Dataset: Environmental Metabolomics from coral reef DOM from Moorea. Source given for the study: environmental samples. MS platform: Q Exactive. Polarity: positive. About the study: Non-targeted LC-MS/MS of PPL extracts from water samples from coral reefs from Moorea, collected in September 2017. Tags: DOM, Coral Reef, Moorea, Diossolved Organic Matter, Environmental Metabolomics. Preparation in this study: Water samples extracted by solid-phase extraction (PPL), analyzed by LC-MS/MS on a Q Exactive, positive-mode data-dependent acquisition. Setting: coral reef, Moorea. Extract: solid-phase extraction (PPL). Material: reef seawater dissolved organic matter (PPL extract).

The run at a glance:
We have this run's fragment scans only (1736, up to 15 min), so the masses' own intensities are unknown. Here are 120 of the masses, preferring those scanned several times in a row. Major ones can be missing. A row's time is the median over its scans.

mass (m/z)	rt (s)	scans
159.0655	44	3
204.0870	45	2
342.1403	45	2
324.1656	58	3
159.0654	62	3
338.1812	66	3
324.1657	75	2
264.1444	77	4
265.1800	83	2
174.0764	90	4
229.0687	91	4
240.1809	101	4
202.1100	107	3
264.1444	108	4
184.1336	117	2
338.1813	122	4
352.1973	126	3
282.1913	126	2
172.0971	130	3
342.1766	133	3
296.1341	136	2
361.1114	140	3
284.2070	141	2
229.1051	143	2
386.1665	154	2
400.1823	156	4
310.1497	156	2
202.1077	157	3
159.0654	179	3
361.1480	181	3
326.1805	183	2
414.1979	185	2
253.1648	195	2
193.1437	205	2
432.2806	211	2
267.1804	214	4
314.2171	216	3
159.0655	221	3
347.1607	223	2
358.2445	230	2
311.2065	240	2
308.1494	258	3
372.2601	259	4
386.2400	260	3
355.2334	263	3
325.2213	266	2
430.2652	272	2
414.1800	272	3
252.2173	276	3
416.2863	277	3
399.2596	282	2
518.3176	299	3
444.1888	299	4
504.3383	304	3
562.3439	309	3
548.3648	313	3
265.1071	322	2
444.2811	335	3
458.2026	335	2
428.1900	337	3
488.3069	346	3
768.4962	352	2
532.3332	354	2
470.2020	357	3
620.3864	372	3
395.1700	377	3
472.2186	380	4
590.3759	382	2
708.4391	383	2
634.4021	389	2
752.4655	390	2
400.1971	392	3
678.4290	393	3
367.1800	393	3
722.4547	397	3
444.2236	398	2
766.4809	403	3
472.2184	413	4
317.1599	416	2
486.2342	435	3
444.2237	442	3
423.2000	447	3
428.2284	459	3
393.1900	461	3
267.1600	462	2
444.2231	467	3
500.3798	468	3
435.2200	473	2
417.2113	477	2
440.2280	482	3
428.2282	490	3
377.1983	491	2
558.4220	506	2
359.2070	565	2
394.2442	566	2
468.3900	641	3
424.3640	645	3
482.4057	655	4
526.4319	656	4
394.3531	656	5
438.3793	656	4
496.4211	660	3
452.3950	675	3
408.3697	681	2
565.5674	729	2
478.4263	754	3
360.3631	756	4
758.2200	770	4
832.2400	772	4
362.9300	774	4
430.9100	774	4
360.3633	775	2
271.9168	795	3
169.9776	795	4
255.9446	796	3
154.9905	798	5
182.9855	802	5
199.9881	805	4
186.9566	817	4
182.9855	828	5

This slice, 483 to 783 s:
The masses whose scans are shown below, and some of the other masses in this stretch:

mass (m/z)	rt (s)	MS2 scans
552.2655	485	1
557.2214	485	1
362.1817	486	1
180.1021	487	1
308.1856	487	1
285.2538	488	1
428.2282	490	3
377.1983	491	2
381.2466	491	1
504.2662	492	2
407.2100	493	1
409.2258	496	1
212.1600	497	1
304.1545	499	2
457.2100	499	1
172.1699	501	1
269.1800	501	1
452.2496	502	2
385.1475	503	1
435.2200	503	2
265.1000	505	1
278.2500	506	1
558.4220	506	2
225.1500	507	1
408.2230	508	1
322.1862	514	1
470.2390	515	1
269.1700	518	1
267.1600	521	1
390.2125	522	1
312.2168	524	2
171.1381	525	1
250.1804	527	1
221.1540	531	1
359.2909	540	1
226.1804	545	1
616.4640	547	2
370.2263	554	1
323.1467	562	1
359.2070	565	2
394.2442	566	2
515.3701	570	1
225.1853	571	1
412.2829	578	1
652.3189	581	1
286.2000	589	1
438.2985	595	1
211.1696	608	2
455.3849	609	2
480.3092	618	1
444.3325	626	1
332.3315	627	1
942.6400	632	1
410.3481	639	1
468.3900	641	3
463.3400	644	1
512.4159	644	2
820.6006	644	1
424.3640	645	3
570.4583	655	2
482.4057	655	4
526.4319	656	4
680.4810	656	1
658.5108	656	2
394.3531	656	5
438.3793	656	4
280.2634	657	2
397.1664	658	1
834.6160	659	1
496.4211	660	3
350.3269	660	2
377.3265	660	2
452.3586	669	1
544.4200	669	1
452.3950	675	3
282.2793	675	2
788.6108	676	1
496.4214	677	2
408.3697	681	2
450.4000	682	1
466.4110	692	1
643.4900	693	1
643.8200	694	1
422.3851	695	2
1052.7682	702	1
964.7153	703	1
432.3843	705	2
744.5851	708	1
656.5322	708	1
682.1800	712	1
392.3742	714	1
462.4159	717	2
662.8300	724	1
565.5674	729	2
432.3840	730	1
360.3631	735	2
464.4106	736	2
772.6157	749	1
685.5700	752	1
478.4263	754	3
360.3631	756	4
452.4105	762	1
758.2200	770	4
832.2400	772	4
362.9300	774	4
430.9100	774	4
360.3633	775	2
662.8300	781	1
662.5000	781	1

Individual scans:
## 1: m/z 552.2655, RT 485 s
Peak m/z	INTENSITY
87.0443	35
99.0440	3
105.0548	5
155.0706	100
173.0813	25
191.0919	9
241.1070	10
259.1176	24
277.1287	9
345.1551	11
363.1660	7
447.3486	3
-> Likely CC(O)CC(=O)OC(C)CC(=O)OC(C)CC(=O)OC(C)CC(=O)OC(C)CC(=O)OC(C)CC(=O)O (C24H38O13, [M+NH4]+). Confidence 0.76. Class: Carboxylic acids and derivatives.
Fragment ions:
87.0443 C4H7O2+
105.0548 C4H9O3+
155.0706 C8H11O3+
173.0813 C8H13O4+
191.0919 C8H15O5+
241.1070 C12H17O5+
259.1176 C12H19O6+
277.1287 C12H21O7+
345.1551 C16H25O8+
363.1660 C16H27O9+
Possible structures for C24H38O13 [M+NH4]+ (probability):
CC(O)CC(=O)OC(C)CC(=O)OC(C)CC(=O)OC(C)CC(=O)OC(C)CC(=O)OC(C)CC(=O)O (76%)
not listed (24%)

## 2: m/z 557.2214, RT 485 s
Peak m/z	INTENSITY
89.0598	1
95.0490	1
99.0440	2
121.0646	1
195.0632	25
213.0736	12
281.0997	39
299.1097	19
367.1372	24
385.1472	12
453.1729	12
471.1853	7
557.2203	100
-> Appears at about the same time as scan 1, and together they fit one molecule, C24H38O13, as [M+NH4]+ there and [M+Na]+ here. Likely CC(O)CC(=O)OC(C)CC(=O)OC(C)CC(=O)OC(C)CC(=O)OC(C)CC(=O)OC(C)CC(=O)O (C24H38O13, [M+Na]+). Confidence 0.78. Class: Carboxylic acids and derivatives.
Fragment ions:
99.0440 C5H7O2+
195.0632 C8H12NaO4+
213.0736 C8H14NaO5+
281.0997 C12H18NaO6+
299.1097 C12H20NaO7+
367.1372 C16H24NaO8+
385.1472 C16H26NaO9+
453.1729 C20H30NaO10+
557.2203 precursor
Possible structures for C24H38O13 [M+Na]+ (probability):
CC(O)CC(=O)OC(C)CC(=O)OC(C)CC(=O)OC(C)CC(=O)OC(C)CC(=O)OC(C)CC(=O)O (78%)
not listed (22%)

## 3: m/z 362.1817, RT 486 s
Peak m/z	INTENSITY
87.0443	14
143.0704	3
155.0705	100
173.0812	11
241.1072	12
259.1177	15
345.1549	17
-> [M+NH4]+ of C16H24O8; best candidate, uncertain: CC1CC(=O)OC(C)CC(=O)OC(C)CC(=O)OC(C)CC(=O)O1. Confidence 0.60.
Fragment ions:
87.0443 C4H7O2+
155.0705 C8H11O3+
173.0812 C8H13O4+
241.1072 C12H17O5+
259.1177 C12H19O6+
345.1549 C16H25O8+ loss of NH3
Possible structures for C16H24O8 [M+NH4]+ (probability):
CC1CC(=O)OC(C)CC(=O)OC(C)CC(=O)OC(C)CC(=O)O1 (60%)
not listed (40%)

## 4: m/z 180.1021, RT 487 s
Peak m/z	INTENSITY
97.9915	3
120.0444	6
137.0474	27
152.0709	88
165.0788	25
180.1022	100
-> [M+H]+ of C10H13NO2; best candidate, uncertain: ethyl 4-(methylamino)benzoate, CCOC(=O)c1ccc(NC)cc1. Confidence 0.54.
Fragment ions:
120.0444 C7H6NO+ loss of C3H8O
137.0474 C7H7NO2+•
152.0709 C8H10NO2+ loss of C2H4
165.0788 C9H11NO2+•
180.1022 precursor
Possible structures for C10H13NO2 [M+H]+ (probability):
ethyl 4-(methylamino)benzoate, CCOC(=O)c1ccc(NC)cc1 (54%)
not listed (46%)

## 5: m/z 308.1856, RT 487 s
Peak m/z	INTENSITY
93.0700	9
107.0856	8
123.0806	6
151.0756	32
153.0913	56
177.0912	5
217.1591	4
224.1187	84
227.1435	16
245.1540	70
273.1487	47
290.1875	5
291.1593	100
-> Tentative composition C17H26NO4+. Another ion of the same compound would help confirm this. Confidence 0.58.
Fragment ions:
93.0700 C7H9+
107.0856 C8H11+
123.0806 C8H11O+
151.0756 C9H11O2+
153.0913 C9H13O2+
177.0912 C11H13O2+
227.1435 C16H19O+
245.1540 C16H21O2+ loss of CH5NO2
273.1487 C17H21O3+ loss of H2O + NH3
291.1593 C17H23O4+ loss of NH3

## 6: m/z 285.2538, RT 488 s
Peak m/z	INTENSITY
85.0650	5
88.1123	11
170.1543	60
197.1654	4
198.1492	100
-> [M+H]+ of C16H32N2O2; best candidate, uncertain: N,N'-dipentylhexanediamide, CCCCCNC(=O)CCCCC(=O)NCCCCC. Confidence 0.57.
Fragment ions:
85.0650 C5H9O+
88.1123 C5H14N+
170.1543 C10H20NO+
197.1654 C11H21N2O+ loss of C5H12O
198.1492 C11H20NO2+ loss of C5H13N
Possible structures for C16H32N2O2 [M+H]+ (probability):
N,N'-dipentylhexanediamide, CCCCCNC(=O)CCCCC(=O)NCCCCC (57%)
N,N'-bis(3-methylbutyl)hexanediamide, CC(C)CCNC(=O)CCCCC(=O)NCCC(C)C (6%)
not listed (37%)

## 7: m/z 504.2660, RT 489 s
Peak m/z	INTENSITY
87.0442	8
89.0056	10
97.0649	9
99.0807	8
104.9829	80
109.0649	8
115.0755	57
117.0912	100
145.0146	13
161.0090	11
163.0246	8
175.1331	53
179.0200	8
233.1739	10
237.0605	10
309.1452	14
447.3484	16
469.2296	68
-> Tentative composition C21H46NO8S2+. Confidence 0.89.
Fragment ions:
87.0442 C4H7O2+
89.0056 C3H5OS+
97.0649 C6H9O+
99.0807 C6H11O+
109.0649 C7H9O+
115.0755 C6H11O2+
117.0912 C6H13O2+
145.0146 C6H9S2+
175.1331 C9H19O3+
179.0200 C6H11O2S2+
237.0605 C8H13O8+
469.2296 C21H41O7S2+ loss of H2O + NH3

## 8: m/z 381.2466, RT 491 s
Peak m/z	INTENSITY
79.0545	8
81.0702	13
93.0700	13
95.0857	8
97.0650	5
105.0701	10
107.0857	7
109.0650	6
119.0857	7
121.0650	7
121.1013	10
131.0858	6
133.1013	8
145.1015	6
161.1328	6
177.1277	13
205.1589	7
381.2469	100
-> Low-mass fragments fit 161.1328 C12H17+, 145.1015 C11H13+, 133.1013 C10H13+, 131.0858 C10H11+, 121.1013 C9H13+, 121.0650 C8H9O+, 119.0857 C9H11+, 109.0650 C7H9O+, 107.0857 C8H11+, 105.0701 C8H9+, 97.0650 C6H9O+, 95.0857 C7H11+, 93.0700 C7H9+, 81.0702 C6H9+, 79.0545 C6H7+. Ranked ion formulas (unconfirmed): C22H37O3S+, score 0.49.

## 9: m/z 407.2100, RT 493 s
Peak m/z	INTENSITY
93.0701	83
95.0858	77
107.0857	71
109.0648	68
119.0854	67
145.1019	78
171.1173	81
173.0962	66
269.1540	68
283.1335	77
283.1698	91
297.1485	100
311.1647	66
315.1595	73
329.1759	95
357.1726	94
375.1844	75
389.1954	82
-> Likely calcium adduct ion: CaC16H36N4O3Cl+. Confidence 0.53.

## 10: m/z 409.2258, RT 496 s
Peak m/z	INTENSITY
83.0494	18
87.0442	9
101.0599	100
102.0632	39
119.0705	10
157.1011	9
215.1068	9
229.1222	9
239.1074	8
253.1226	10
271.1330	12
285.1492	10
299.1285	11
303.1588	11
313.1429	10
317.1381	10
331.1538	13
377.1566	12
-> C18H34NO9+; most likely C18H30O9 as [M+NH4]+. No structure assigned. The selected precursor is its M+1 isotope peak. Confidence 0.89.

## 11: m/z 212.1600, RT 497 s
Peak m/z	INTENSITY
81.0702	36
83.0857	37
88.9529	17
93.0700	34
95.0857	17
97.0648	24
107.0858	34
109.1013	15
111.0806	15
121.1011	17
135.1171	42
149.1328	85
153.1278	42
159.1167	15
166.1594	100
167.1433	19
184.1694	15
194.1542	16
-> Unknown.

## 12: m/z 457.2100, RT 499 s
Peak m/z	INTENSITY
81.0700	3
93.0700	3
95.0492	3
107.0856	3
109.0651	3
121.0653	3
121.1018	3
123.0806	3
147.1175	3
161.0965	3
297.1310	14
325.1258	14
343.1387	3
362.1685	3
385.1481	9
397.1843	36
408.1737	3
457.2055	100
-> Low-mass fragments fit 147.1175 C11H15+, 123.0806 C8H11O+, 121.1018 C9H13+, 121.0653 C8H9O+, 109.0651 C7H9O+, 107.0856 C8H11+, 95.0492 C6H7O+, 93.0700 C7H9+, 81.0700 C6H9+.

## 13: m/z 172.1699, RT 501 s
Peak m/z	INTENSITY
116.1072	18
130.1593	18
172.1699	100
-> C10H22NO+; most likely C10H21NO as [M+H]+. No structure assigned. Confidence 0.99.
Fragment ions:
116.1072 C6H14NO+ loss of C4H8
130.1593 C8H20N+ loss of C2H2O
172.1699 precursor
Possible structures for C10H21NO [M+H]+ (probability):
N,N-Dibutylacetamide, CCCCN(CCCC)C(C)=O (39%)
not listed (61%)

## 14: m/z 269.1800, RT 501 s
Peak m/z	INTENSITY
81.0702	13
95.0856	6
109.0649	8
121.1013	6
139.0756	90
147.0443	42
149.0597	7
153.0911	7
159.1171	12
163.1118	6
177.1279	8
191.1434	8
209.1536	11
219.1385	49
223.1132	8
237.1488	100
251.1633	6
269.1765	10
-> Low-mass fragments fit 121.1013 C9H13+, 81.0702 C6H9+.

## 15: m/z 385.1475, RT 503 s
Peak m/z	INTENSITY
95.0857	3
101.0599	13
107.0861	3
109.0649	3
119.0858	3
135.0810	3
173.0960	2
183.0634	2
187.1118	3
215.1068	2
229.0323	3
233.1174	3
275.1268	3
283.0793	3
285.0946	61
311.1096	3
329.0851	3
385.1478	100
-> C16H26NaO9+; most likely C16H26O9 as [M+Na]+. No structure assigned. This scan alone may not settle the call. Confidence 0.83.
Fragment ions:
95.0857 C7H11+
101.0599 C5H9O2+
107.0861 C8H11+
109.0649 C7H9O+
119.0858 C9H11+
135.0810 C9H11O+
187.1118 C13H15O+
229.0323 C7H10NaO7+
233.1174 C14H17O3+
275.1268 C14H20NaO4+
283.0793 C11H16NaO7+
285.0946 C11H18NaO7+
311.1096 C13H20NaO7+ loss of C3H6O2
329.0851 C12H18NaO9+ loss of C4H8
385.1478 precursor

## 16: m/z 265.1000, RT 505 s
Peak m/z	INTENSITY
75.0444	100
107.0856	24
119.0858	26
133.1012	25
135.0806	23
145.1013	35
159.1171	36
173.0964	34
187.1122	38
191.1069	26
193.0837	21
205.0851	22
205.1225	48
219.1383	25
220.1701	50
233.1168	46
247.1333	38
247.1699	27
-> Low-mass fragments fit 159.1171 C12H15+, 145.1013 C11H13+, 135.0806 C9H11O+, 133.1012 C10H13+, 119.0858 C9H11+, 107.0856 C8H11+, 75.0444 C3H7O2+.

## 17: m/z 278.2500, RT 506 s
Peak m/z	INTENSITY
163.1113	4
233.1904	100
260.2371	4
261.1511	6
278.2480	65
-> Tentative composition C18H32NO+. Confidence 0.77.
Fragment ions:
163.1113 C11H15O+
233.1904 C16H25O+ loss of C2H7N
278.2480 precursor

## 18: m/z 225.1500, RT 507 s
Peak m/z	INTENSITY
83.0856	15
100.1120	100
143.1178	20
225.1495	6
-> Composition C13H21O3+; not identified further. This scan alone may not settle the call.

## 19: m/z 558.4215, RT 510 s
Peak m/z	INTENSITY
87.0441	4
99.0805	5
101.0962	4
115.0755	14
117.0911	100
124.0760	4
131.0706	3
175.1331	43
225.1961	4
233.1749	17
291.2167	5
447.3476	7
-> [M+NH4]+ of C27H56O10; best candidate, uncertain: PPG (9), CC(O)COC(C)COC(C)COC(C)COC(C)COC(C)COC(C)COC(C)COC(C)CO. Confidence 0.66. Class: Organooxygen compounds.
Fragment ions:
87.0441 C4H7O2+
99.0805 C6H11O+
115.0755 C6H11O2+
117.0911 C6H13O2+
175.1331 C9H19O3+
233.1749 C12H25O4+
291.2167 C15H31O5+
Possible structures for C27H56O10 [M+NH4]+ (probability):
PPG (9), CC(O)COC(C)COC(C)COC(C)COC(C)COC(C)COC(C)COC(C)COC(C)CO (66%)
not listed (34%)

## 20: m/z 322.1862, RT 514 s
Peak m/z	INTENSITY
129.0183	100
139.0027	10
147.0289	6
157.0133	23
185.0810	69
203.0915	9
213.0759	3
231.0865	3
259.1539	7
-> Tentatively 1,3-Dibutyl citrate, CCCCOC(=O)CC(O)(CC(=O)OCCCC)C(=O)O or a related isomer (C14H24O7, [M+NH4]+). Confidence 0.51.
Fragment ions:
129.0183 C5H5O4+
147.0289 C5H7O5+
157.0133 C6H5O5+
203.0915 C9H15O5+
259.1539 C13H23O5+ loss of CH5NO2
Possible structures for C14H24O7 [M+NH4]+ (probability):
1,3-Dibutyl citrate, CCCCOC(=O)CC(O)(CC(=O)OCCCC)C(=O)O (28%)
5-butoxy-3-butoxycarbonyl-3-hydroxy-5-oxopentanoic acid, CCCCOC(=O)CC(O)(CC(=O)O)C(=O)OCCCC (9%)
not listed (63%)

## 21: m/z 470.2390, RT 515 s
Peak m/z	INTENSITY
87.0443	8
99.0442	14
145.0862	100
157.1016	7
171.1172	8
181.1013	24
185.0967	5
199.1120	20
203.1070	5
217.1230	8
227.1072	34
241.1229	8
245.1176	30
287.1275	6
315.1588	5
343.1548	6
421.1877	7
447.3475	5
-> C23H36NO9+; most likely C23H32O9 as [M+NH4]+. No structure assigned. Confidence 0.90.
Fragment ions:
87.0443 C4H7O2+
99.0442 C5H7O2+
145.0862 C7H13O3+
157.1016 C12H13+
171.1172 C13H15+
181.1013 C14H13+
185.0967 C13H13O+
199.1120 C14H15O+
203.1070 C13H15O2+
217.1230 C14H17O2+
227.1072 C15H15O2+
241.1229 C16H17O2+
245.1176 C15H17O3+
343.1548 C20H23O5+
421.1877 C22H29O8+

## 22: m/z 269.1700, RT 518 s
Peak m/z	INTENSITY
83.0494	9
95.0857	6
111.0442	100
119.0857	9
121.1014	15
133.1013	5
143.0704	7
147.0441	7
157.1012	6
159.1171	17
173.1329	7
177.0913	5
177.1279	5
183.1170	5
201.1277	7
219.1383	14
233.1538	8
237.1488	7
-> Low-mass fragments fit 133.1013 C10H13+, 121.1014 C9H13+, 119.0857 C9H11+, 95.0857 C7H11+, 83.0494 C5H7O+.

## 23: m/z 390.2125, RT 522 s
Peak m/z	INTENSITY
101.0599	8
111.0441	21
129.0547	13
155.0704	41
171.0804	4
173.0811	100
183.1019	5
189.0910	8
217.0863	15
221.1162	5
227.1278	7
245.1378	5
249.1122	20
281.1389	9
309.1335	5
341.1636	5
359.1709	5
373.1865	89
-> C18H32NO8+; most likely C18H28O8 as [M+NH4]+. No structure assigned. This scan alone may not settle the call. Confidence 0.90.
Fragment ions:
101.0599 C5H9O2+
111.0441 C6H7O2+
129.0547 C6H9O3+
155.0704 C8H11O3+
171.0804 C12H11O+
173.0811 C8H13O4+
183.1019 C10H15O3+
189.0910 C12H13O2+
227.1278 C12H19O4+
245.1378 C12H21O5+
281.1389 C15H21O5+
309.1335 C16H21O6+
359.1709 C17H27O8+ loss of CH5N
373.1865 C18H29O8+ loss of NH3

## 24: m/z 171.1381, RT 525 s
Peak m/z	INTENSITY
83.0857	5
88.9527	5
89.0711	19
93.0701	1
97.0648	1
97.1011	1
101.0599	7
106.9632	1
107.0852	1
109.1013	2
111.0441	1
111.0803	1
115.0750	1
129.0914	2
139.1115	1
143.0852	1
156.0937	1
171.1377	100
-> C10H19O2+; most likely C10H18O2 as [M+H]+. No structure assigned.

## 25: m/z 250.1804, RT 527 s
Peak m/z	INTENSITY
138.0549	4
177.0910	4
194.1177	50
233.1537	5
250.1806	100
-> [M+H]+ of C15H23NO2; best candidate, uncertain: 3,5-ditert-butyl-4-hydroxybenzamide, CC(C)(C)c1cc(C(N)=O)cc(C(C)(C)C)c1O. Confidence 0.60.
Fragment ions:
138.0549 C7H8NO2+
177.0910 C11H13O2+ loss of C4H11N
194.1177 C11H16NO2+ loss of C4H8
233.1537 C15H21O2+ loss of NH3
250.1806 precursor
Possible structures for C15H23NO2 [M+H]+ (probability):
3,5-ditert-butyl-4-hydroxybenzamide, CC(C)(C)c1cc(C(N)=O)cc(C(C)(C)C)c1O (60%)
2,3-ditert-butyl-4-hydroxybenzamide, CC(C)(C)c1c(O)ccc(C(N)=O)c1C(C)(C)C (4%)
not listed (36%)

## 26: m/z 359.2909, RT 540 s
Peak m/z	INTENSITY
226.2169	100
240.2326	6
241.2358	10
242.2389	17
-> Ranked ion formulas (unconfirmed): C19H39N2O4+, score 0.61. If right, neutral C19H38N2O4, [M+H]+. If C19H39N2O4+: assigned ions: 240.2326 C15H30NO+, 226.2169 C14H28NO+.

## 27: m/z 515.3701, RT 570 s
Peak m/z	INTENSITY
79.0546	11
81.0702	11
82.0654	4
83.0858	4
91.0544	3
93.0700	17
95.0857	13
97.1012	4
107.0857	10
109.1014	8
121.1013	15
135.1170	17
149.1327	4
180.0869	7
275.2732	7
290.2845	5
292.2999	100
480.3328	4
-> Tentative composition C27H51N2O7+. Confidence 0.58.
Fragment ions:
79.0546 C6H7+
81.0702 C6H9+
83.0858 C6H11+
93.0700 C7H9+
95.0857 C7H11+
107.0857 C8H11+
109.1014 C8H13+
121.1013 C9H13+
135.1170 C10H15+
149.1327 C11H17+
180.0869 C6H14NO5+
275.2732 C20H35+
290.2845 C20H36N+
292.2999 C20H38N+
480.3328 C27H46NO6+ loss of H2O + NH3

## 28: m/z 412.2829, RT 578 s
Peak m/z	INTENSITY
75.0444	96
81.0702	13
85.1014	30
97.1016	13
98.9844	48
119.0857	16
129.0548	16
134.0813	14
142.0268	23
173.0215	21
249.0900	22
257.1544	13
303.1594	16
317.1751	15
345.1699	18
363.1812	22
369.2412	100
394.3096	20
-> Low-mass fragments fit 134.0813 C5H12NO3+, 129.0548 C6H9O3+, 119.0857 C9H11+, 97.1016 C7H13+, 85.1014 C6H13+, 81.0702 C6H9+, 75.0444 C3H7O2+. Ranked ion formulas (unconfirmed): C19H43NO6P+, score 0.27.

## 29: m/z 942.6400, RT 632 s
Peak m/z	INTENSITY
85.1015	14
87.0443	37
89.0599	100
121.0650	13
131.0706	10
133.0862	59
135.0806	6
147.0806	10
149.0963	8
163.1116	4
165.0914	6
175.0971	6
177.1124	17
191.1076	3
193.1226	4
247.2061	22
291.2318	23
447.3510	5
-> Tentatively CCCCCCCCCc1ccc(OCCOCCOCCOCCOCCOCCOCCOCCOCCOCCOCCOCCOCCOCCOCCOCCO)cc1 or a related isomer (C47H88O17, [M+NH4]+). Confidence 0.52.
Fragment ions:
85.1015 C6H13+
87.0443 C4H7O2+
89.0599 C4H9O2+
121.0650 C8H9O+
131.0706 C6H11O3+
133.0862 C6H13O3+
135.0806 C9H11O+
147.0806 C10H11O+
149.0963 C10H13O+
165.0914 C10H13O2+
175.0971 C8H15O4+
177.1124 C8H17O4+
247.2061 C17H27O+
291.2318 C19H31O2+
Possible structures for C47H88O17 [M+NH4]+ (probability):
CCCCCCCCCc1ccc(OCCOCCOCCOCCOCCOCCOCCOCCOCCOCCOCCOCCOCCOCCOCCOCCO)cc1 (37%)
CCCCCCC(C)(C)c1ccc(OCCOCCOCCOCCOCCOCCOCCOCCOCCOCCOCCOCCOCCOCCOCCOCCO)cc1 (7%)
CCCCCC(C)(CC)c1ccc(OCCOCCOCCOCCOCCOCCOCCOCCOCCOCCOCCOCCOCCOCCOCCOCCO)cc1 (6%)
CCCC(C)(CC(C)C)c1ccc(OCCOCCOCCOCCOCCOCCOCCOCCOCCOCCOCCOCCOCCOCCOCCOCCO)cc1 (6%)
not listed (44%)

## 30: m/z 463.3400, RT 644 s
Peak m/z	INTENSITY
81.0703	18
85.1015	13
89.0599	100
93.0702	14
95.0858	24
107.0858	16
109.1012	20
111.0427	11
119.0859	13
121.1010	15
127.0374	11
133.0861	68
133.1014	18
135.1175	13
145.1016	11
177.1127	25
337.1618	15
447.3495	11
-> Low-mass fragments fit 145.1016 C11H13+, 135.1175 C10H15+, 133.1014 C10H13+, 133.0861 C6H13O3+, 121.1010 C9H13+, 119.0859 C9H11+, 109.1012 C8H13+, 107.0858 C8H11+, 95.0858 C7H11+, 93.0702 C7H9+, 89.0599 C4H9O2+, 85.1015 C6H13+, 81.0703 C6H9+.

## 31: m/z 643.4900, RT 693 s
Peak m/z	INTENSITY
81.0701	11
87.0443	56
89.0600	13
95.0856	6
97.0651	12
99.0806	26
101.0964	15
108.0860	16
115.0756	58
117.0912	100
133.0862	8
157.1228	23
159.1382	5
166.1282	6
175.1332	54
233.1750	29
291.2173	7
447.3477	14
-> Low-mass fragments fit 159.1382 C9H19O2+, 157.1228 C9H17O2+, 133.0862 C6H13O3+, 117.0912 C6H13O2+, 115.0756 C6H11O2+, 101.0964 C6H13O+, 99.0806 C6H11O+, 97.0651 C6H9O+, 95.0856 C7H11+, 89.0600 C4H9O2+, 87.0443 C4H7O2+, 81.0701 C6H9+.

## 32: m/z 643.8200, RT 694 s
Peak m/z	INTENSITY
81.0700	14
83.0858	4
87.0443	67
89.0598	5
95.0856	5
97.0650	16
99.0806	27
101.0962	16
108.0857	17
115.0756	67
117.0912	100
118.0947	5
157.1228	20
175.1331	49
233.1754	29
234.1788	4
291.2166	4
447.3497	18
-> Low-mass fragments fit 157.1228 C9H17O2+, 117.0912 C6H13O2+, 115.0756 C6H11O2+, 101.0962 C6H13O+, 99.0806 C6H11O+, 97.0650 C6H9O+, 87.0443 C4H7O2+, 81.0700 C6H9+.

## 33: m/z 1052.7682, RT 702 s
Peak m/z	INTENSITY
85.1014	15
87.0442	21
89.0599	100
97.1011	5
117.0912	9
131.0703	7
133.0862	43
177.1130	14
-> Tentatively CCCCCCCCCCCCCCCCOCCOCCOCCOCCOCCOCCOCCOCCOCCOCCOCCOCCOCCOCCOCCOCCOCCOCCO or a related isomer (C52H106O19, [M+NH4]+). Confidence 0.67. Class: Organooxygen compounds.
Fragment ions:
85.1014 C6H13+
87.0442 C4H7O2+
89.0599 C4H9O2+
97.1011 C7H13+
117.0912 C6H13O2+
131.0703 C6H11O3+
133.0862 C6H13O3+
177.1130 C8H17O4+

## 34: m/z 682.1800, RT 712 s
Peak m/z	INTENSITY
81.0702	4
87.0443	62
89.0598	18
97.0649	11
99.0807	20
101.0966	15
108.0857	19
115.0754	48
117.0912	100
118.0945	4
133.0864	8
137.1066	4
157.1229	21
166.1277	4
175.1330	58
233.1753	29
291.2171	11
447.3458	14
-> Low-mass fragments fit 157.1229 C9H17O2+, 133.0864 C6H13O3+, 117.0912 C6H13O2+, 115.0754 C6H11O2+, 101.0966 C6H13O+, 99.0807 C6H11O+, 97.0649 C6H9O+, 89.0598 C4H9O2+, 87.0443 C4H7O2+. Ranked ion formulas (unconfirmed): C33H32NO15+, score 0.16.

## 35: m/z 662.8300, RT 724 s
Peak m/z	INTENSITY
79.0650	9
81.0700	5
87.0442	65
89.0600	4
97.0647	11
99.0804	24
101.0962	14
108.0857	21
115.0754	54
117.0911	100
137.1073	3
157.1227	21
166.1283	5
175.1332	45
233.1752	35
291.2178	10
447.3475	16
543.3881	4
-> Low-mass fragments fit 157.1227 C9H17O2+, 117.0911 C6H13O2+, 115.0754 C6H11O2+, 101.0962 C6H13O+, 99.0804 C6H11O+, 97.0647 C6H9O+, 87.0442 C4H7O2+, 81.0700 C6H9+.

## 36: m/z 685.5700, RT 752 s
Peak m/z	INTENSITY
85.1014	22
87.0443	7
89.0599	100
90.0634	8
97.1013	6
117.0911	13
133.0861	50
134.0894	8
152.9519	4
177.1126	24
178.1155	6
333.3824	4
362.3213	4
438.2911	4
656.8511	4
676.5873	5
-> Low-mass fragments fit 133.0861 C6H13O3+, 117.0911 C6H13O2+, 97.1013 C7H13+, 89.0599 C4H9O2+, 87.0443 C4H7O2+, 85.1014 C6H13+.

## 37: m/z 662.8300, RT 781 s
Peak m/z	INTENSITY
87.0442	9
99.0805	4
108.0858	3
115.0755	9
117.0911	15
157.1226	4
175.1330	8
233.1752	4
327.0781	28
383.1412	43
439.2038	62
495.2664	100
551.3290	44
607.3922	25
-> Low-mass fragments fit 117.0911 C6H13O2+, 115.0755 C6H11O2+, 87.0442 C4H7O2+.

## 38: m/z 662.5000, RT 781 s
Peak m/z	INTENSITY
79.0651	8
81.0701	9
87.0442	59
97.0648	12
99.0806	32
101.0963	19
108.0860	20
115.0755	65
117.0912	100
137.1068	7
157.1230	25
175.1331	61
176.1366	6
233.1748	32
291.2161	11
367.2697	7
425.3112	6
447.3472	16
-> Ranked ion formulas (unconfirmed): C39H68NO7+, score 0.78. If right, neutral C39H67NO7, [M+H]+. If C39H68NO7+: fragment formulas: 447.3472 C28H47O4+, 367.2697 C18H39O7+, 291.2161 C15H31O5+, 233.1748 C12H25O4+, 175.1331 C9H19O3+, 157.1230 C9H17O2+, 117.0912 C6H13O2+, 115.0755 C6H11O2+, 101.0963 C6H13O+, 99.0806 C6H11O+, 97.0648 C6H9O+, 87.0442 C4H7O2+, 81.0701 C6H9+.

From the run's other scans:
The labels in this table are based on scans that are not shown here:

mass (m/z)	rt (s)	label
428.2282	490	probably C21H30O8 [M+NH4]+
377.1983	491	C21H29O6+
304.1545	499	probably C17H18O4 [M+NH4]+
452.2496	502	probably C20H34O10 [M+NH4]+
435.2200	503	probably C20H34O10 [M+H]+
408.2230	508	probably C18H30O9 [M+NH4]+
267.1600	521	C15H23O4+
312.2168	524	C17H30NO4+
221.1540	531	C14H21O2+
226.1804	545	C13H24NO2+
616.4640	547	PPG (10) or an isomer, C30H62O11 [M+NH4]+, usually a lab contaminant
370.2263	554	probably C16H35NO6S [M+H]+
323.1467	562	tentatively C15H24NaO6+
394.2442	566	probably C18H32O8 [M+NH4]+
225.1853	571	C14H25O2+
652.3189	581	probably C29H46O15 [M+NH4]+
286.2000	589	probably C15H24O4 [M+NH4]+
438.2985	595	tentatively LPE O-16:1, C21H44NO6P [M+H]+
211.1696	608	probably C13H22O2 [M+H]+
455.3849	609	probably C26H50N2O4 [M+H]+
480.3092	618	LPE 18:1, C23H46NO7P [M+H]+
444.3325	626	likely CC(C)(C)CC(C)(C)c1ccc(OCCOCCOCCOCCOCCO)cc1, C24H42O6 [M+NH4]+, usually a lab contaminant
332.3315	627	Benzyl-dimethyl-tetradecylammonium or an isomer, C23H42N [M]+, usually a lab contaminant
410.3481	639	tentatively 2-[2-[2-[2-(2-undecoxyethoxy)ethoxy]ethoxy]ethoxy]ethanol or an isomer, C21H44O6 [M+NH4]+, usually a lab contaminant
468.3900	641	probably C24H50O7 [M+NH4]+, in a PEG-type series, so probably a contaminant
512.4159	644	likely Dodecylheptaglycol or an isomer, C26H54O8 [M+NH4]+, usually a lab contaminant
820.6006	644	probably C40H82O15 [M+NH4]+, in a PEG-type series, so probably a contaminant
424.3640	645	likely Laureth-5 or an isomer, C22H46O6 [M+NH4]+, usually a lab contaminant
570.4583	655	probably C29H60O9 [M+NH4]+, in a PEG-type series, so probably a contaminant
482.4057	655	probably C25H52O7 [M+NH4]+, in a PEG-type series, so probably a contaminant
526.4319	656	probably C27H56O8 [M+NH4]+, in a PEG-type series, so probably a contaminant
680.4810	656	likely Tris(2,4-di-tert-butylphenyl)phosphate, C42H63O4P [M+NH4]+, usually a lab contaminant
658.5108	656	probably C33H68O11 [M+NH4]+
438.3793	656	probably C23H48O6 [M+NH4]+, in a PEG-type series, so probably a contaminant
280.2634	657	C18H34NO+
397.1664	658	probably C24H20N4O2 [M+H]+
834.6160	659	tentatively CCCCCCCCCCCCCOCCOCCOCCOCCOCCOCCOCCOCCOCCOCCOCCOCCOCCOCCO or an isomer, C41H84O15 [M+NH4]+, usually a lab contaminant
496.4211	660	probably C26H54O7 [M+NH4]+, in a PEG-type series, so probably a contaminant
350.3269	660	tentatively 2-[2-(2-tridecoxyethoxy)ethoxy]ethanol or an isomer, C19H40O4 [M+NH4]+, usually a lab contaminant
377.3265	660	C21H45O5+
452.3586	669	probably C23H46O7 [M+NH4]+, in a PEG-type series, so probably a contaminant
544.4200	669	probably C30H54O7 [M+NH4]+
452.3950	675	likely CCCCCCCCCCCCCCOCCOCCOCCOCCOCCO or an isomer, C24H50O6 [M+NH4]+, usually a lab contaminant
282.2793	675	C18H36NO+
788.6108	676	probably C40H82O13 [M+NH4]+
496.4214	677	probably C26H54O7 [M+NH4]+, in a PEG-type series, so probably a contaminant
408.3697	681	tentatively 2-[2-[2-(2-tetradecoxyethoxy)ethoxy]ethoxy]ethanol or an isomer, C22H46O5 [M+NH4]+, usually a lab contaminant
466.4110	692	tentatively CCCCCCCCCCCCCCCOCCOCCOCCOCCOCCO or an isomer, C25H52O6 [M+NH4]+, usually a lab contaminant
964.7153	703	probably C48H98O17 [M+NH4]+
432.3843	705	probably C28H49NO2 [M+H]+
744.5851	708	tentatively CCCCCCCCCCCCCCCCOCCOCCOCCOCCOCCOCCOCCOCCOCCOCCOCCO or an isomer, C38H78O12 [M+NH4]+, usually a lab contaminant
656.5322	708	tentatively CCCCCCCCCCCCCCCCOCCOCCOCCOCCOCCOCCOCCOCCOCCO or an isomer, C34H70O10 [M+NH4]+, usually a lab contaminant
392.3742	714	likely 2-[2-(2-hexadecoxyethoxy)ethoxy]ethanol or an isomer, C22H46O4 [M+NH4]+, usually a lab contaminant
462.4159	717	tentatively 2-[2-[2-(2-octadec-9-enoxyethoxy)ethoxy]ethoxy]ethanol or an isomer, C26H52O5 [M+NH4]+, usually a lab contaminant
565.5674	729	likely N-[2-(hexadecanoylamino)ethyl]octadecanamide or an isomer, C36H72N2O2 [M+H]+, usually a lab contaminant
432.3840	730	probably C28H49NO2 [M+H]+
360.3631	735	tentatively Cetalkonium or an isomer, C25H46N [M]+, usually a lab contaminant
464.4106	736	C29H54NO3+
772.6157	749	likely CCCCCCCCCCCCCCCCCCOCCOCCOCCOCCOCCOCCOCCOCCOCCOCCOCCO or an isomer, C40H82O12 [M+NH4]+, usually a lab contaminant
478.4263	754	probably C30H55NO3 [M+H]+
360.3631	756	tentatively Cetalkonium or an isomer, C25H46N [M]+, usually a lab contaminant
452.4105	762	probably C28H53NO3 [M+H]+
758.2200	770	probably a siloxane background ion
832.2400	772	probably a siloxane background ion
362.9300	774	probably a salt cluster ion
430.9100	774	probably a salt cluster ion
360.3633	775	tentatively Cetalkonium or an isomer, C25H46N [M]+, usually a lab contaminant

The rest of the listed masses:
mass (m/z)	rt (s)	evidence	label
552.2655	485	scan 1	likely CC(O)CC(=O)OC(C)CC(=O)OC(C)CC(=O)OC(C)CC(=O)OC(C)CC(=O)OC(C)CC(=O)O, C24H38O13 [M+NH4]+, usually a lab contaminant
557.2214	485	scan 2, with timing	probably [M+Na]+ of the molecule that gives 552.2655 (C24H38O13), usually a lab contaminant
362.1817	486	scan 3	tentatively CC1CC(=O)OC(C)CC(=O)OC(C)CC(=O)OC(C)CC(=O)O1, C16H24O8 [M+NH4]+
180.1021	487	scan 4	tentatively ethyl 4-(methylamino)benzoate, C10H13NO2 [M+H]+
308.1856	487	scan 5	tentatively C17H26NO4+
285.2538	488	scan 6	tentatively N,N'-dipentylhexanediamide, C16H32N2O2 [M+H]+, usually a lab contaminant
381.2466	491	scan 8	unknown
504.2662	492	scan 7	tentatively C21H46NO8S2+
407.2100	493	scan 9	probably a calcium adduct ion
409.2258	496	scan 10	perhaps an isotope peak of C18H34NO9+
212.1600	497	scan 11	unknown
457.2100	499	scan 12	unknown
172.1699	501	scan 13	probably C10H21NO [M+H]+
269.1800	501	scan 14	unknown
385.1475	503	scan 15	probably C16H26O9 [M+Na]+
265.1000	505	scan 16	unknown
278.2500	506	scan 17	tentatively C18H32NO+
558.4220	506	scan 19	tentatively PPG (9), C27H56O10 [M+NH4]+, usually a lab contaminant
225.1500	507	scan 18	probably C13H21O3+
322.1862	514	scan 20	tentatively 1,3-Dibutyl citrate or an isomer, C14H24O7 [M+NH4]+, usually a lab contaminant
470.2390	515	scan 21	probably C23H32O9 [M+NH4]+
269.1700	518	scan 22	unknown
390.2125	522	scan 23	probably C18H28O8 [M+NH4]+
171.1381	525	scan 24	probably C10H18O2 [M+H]+
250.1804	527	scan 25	tentatively 3,5-ditert-butyl-4-hydroxybenzamide, C15H23NO2 [M+H]+, usually a lab contaminant
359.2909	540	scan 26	unknown
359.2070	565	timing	probably [M+H-H2O]+ of the molecule that gives 394.2442 (C18H32O8)
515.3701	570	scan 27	tentatively C27H51N2O7+
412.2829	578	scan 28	unknown
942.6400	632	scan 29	tentatively CCCCCCCCCc1ccc(OCCOCCOCCOCCOCCOCCOCCOCCOCCOCCOCCOCCOCCOCCOCCOCCO)cc1 or an isomer, C47H88O17 [M+NH4]+, usually a lab contaminant
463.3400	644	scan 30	unknown
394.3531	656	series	likely a PEG-type polymer or detergent, in a series 44.026 Da apart in neutral mass
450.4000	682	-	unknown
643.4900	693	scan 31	unknown
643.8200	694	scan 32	unknown
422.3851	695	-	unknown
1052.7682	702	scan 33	tentatively CCCCCCCCCCCCCCCCOCCOCCOCCOCCOCCOCCOCCOCCOCCOCCOCCOCCOCCOCCOCCOCCOCCOCCO or an isomer, C52H106O19 [M+NH4]+, usually a lab contaminant
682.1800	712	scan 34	unknown
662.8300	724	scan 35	unknown
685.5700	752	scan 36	unknown
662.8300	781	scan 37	unknown
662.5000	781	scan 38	unknown

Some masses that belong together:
- At 485 s, 2 masses probably come from one molecule, likely CC(O)CC(=O)OC(C)CC(=O)OC(C)CC(=O)OC(C)CC(=O)OC(C)CC(=O)OC(C)CC(=O)O (C24H38O13), usually a lab contaminant: 552.2655 [M+NH4]+ and 557.2214 [M+Na]+.
- At 566 s, 2 masses probably come from one molecule, C18H32O8: 394.2442 [M+NH4]+ and 359.2070 [M+H-H2O]+.